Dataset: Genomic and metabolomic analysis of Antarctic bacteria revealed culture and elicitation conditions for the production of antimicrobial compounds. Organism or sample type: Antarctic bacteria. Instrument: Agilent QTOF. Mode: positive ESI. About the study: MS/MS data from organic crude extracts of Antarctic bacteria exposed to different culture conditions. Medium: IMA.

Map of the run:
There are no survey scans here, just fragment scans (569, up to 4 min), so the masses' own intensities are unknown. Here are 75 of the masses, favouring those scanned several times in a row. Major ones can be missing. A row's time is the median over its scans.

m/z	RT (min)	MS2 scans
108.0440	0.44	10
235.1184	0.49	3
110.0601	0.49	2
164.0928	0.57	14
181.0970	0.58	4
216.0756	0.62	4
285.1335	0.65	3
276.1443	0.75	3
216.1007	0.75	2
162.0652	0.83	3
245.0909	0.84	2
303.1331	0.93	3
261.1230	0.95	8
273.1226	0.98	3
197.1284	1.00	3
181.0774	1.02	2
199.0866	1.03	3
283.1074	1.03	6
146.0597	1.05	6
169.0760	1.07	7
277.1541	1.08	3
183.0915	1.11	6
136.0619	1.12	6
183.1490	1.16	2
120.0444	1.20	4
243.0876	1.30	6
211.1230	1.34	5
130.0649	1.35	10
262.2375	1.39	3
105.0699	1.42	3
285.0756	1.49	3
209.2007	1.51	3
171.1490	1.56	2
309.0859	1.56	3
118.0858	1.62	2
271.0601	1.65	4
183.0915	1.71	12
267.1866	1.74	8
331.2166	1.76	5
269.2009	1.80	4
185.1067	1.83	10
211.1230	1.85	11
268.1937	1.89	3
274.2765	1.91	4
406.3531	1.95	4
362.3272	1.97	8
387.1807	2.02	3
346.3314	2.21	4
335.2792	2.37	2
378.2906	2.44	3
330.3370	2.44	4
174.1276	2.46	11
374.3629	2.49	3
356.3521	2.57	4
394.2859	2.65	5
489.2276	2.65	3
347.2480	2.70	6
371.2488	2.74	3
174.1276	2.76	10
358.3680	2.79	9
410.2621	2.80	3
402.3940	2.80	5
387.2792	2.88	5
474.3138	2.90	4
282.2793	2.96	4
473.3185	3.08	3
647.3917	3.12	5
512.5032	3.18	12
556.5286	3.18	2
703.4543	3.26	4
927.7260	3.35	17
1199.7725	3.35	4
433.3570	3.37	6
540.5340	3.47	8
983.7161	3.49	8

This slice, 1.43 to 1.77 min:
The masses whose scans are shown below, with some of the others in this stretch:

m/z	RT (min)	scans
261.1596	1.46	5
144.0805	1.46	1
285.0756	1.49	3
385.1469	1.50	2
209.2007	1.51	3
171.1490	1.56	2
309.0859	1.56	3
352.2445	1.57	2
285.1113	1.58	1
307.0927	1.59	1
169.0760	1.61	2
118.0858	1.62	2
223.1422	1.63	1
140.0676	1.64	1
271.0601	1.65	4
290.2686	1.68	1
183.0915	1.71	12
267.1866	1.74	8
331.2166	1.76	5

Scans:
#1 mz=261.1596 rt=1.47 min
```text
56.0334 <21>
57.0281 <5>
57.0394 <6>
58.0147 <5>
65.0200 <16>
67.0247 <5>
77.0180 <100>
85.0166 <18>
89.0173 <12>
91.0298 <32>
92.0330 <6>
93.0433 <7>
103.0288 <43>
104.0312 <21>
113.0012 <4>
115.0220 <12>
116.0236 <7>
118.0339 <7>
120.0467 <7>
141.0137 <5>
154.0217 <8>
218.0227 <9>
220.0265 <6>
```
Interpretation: Ion formula probably C15H21N2O2+. This scan alone may not settle the call. Some main peaks are unassigned, so the spectrum may be mixed.

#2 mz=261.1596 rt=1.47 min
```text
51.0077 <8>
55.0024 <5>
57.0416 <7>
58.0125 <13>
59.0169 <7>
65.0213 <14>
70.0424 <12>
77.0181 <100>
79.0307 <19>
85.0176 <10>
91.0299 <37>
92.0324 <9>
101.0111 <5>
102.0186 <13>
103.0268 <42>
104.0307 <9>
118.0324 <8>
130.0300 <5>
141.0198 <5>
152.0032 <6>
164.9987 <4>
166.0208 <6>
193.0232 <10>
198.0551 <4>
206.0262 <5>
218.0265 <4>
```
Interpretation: Ion formula probably C15H21N2O2+. This scan alone may not settle the call. Some main peaks are unassigned, so the spectrum may be mixed.

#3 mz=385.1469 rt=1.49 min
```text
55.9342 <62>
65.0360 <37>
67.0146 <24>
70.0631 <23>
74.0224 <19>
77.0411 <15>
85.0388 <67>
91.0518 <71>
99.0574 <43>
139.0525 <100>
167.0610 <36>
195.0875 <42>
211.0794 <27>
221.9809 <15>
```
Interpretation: By mass alone: 85.0388 C3H5N2O+, 74.0224 C2H4NO2+. No confident formula. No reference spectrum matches.

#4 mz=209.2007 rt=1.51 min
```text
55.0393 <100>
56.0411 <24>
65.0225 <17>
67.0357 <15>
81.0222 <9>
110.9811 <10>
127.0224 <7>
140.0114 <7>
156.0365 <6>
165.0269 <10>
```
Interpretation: Ion formula probably C13H25N2+. This scan alone may not settle the call. Some main peaks are unassigned, so the spectrum may be mixed.

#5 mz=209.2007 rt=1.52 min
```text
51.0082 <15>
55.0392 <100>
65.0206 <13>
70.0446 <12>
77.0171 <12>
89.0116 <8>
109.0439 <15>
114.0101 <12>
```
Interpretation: The ion is C13H25N2+. This scan alone may not settle the call. Some main peaks are unassigned, so the spectrum may be mixed.

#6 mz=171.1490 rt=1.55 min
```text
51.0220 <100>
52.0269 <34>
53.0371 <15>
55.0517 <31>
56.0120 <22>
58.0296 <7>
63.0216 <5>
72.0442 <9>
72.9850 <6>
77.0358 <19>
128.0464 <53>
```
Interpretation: The ion is C9H19N2O+. This scan alone may not settle the call. Some main peaks are unassigned, so the spectrum may be mixed.

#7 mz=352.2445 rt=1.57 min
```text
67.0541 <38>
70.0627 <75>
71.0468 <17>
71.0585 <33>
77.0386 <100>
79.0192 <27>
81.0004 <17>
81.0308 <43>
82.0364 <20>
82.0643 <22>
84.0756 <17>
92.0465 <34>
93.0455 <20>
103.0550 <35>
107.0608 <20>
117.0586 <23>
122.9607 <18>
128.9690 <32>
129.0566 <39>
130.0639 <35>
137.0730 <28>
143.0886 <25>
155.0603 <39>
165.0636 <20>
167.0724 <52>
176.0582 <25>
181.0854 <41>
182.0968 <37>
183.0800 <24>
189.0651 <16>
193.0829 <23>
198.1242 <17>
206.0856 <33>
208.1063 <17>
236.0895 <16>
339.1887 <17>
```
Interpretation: By mass alone: 77.0386 C6H5+, 67.0541 C5H7+. No confident formula. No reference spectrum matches.

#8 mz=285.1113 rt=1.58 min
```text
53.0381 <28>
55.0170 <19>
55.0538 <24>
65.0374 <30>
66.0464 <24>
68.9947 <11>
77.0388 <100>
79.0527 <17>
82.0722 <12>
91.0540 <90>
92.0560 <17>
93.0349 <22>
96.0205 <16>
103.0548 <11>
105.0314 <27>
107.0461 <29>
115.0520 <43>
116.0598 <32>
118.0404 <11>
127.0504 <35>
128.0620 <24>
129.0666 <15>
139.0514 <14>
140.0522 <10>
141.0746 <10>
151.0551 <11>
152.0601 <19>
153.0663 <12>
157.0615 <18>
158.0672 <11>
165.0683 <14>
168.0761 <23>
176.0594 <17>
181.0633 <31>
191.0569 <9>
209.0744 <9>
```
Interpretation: C17H17O4+; most likely C17H16O4 as [M+H]+. No structure assigned.
Peak assignments: 181.0633 = C13H9O+ (loss of C4H8O3) | 165.0683 = C13H9+ (loss of C4H8O4) | 151.0551 = C12H7+ (loss of C5H10O4) | 103.0548 = C8H7+ (loss of C9H10O4) | 91.0540 = C7H7+ (loss of C10H10O4) | 79.0527 = C6H7+ | 77.0388 = C6H5+ | 65.0374 = C5H5+ | 55.0538 = C4H7+ | 55.0170 = C3H3O+ | 53.0381 = C4H5+

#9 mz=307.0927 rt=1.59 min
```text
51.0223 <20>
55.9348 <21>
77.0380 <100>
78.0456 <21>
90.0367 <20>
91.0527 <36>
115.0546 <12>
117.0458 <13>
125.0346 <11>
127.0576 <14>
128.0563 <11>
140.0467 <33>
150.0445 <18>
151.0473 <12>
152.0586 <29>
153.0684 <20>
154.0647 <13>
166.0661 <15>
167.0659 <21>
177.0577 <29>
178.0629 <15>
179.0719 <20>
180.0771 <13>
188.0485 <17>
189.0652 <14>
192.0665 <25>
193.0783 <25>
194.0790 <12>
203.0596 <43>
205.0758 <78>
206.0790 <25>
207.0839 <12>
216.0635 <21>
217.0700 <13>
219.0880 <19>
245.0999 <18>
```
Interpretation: Appears at about the same time as scan 8, and together they fit one molecule, C17H16O4, as [M+H]+ there and [M+Na]+ here. The ion is then C17H16NaO4+.

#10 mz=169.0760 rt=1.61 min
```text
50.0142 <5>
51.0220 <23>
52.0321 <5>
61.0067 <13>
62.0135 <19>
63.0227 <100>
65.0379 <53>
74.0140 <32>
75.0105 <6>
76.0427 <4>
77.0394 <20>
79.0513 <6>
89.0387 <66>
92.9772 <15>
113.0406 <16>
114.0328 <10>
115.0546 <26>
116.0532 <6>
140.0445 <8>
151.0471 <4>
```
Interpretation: [M+H]+ of C11H8N2; best candidate, uncertain: Norharman, c1ccc2c(c1)[nH]c1cnccc12.
Peak assignments: 115.0546 = C9H7+ (loss of C2H2N2) | 89.0387 = C7H5+ (loss of C4H4N2) | 77.0394 = C6H5+ (loss of C5H4N2) | 65.0379 = C5H5+ (loss of C6H4N2) | 63.0227 = C5H3+ (loss of C6H6N2) | 51.0220 = C4H3+ (loss of C7H6N2)
Ranked candidates for C11H8N2 [M+H]+: Norharman, c1ccc2c(c1)[nH]c1cnccc12 51% | C1=Cc2c[nH]c3cccc(c23)C=N1 4% | none of these 45%

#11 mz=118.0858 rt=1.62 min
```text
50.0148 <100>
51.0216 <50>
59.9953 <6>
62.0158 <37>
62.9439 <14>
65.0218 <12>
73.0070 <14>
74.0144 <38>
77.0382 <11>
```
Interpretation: Ion formula probably C5H12NO2+.
Peak assignments: 51.0216 = C4H3+

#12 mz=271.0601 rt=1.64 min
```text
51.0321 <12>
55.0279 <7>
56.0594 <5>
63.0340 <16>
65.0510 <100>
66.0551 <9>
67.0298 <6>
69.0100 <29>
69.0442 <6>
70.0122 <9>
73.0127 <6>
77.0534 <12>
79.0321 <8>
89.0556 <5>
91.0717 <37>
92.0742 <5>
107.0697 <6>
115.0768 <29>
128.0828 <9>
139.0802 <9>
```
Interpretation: The ion is C15H11O5+. This scan alone may not settle the call. Some main peaks are unassigned, so the spectrum may be mixed.

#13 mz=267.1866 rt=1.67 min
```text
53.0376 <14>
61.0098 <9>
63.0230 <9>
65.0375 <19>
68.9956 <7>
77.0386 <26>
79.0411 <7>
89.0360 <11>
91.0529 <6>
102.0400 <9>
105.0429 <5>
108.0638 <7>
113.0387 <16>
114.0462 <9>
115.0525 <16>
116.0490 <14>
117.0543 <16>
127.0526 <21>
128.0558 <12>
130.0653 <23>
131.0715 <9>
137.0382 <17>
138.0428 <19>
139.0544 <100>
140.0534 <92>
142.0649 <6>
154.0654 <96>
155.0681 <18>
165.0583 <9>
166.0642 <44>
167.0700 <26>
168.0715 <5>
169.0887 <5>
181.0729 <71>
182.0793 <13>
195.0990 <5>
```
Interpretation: Probably not a sample metabolite as such: calcium adduct ion, CaC14H29NO+.

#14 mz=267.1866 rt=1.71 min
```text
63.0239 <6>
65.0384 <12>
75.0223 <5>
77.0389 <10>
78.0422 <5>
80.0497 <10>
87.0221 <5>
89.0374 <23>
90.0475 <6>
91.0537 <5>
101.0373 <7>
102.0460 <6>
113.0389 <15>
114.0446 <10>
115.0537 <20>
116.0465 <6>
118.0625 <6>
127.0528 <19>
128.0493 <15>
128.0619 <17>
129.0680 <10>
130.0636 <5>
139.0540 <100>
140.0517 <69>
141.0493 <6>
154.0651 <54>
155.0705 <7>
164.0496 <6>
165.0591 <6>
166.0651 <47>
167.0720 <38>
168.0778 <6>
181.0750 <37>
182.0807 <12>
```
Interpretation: Probably not a sample metabolite as such: calcium adduct ion, CaC14H29NO+.

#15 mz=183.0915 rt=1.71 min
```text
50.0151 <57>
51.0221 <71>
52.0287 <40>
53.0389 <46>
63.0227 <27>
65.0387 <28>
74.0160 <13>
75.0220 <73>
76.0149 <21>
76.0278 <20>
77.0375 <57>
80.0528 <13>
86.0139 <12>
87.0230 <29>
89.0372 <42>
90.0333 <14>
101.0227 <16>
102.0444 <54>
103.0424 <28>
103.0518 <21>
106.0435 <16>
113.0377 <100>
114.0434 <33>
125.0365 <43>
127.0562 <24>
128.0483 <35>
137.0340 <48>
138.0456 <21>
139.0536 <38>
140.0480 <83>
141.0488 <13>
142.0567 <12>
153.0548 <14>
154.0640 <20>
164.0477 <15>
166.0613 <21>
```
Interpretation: The ion is C12H11N2+. This scan alone may not settle the call.
Peak assignments: 154.0640 = C11H8N+ (loss of CH3N) | 140.0480 = C10H6N+ (loss of C2H5N) | 139.0536 = C11H7+ (loss of CH4N2) | 128.0483 = C9H6N+ (loss of C3H5N) | 113.0377 = C9H5+ (loss of C3H6N2) | 90.0333 = C6H4N+ (loss of C6H7N) | 89.0372 = C7H5+ (loss of C5H6N2) | 77.0375 = C6H5+ (loss of C6H6N2) | 65.0387 = C5H5+ (loss of C7H6N2) | 63.0227 = C5H3+ (loss of C7H8N2) | 53.0389 = C4H5+ (loss of C8H6N2) | 51.0221 = C4H3+ (loss of C8H8N2)

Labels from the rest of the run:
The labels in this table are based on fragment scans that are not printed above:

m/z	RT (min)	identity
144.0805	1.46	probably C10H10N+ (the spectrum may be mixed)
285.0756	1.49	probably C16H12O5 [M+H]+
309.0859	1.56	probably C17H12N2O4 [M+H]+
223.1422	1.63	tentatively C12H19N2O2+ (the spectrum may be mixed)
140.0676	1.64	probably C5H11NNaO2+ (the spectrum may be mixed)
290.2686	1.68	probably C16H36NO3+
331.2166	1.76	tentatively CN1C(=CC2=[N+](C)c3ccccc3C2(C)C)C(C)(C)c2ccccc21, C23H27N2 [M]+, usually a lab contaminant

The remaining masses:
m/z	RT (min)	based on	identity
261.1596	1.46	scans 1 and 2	tentatively C15H21N2O2+ (the spectrum may be mixed)
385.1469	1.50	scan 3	unknown
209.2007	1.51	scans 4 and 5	tentatively C13H25N2+ (the spectrum may be mixed)
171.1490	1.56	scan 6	probably C9H19N2O+ (the spectrum may be mixed)
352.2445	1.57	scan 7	unknown
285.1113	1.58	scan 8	probably C17H16O4 [M+H]+
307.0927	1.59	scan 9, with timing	probably [M+Na]+ of the molecule that gives 285.1113 (C17H16O4)
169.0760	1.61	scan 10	tentatively Norharman, C11H8N2 [M+H]+
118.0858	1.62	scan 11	tentatively C5H12NO2+
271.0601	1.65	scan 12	probably C15H11O5+ (the spectrum may be mixed)
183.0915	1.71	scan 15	probably C12H11N2+
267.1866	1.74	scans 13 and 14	probably a calcium adduct ion

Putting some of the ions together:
- At 1.58 min, 2 masses probably come from one molecule, C17H16O4: 285.1113 [M+H]+ and 307.0927 [M+Na]+.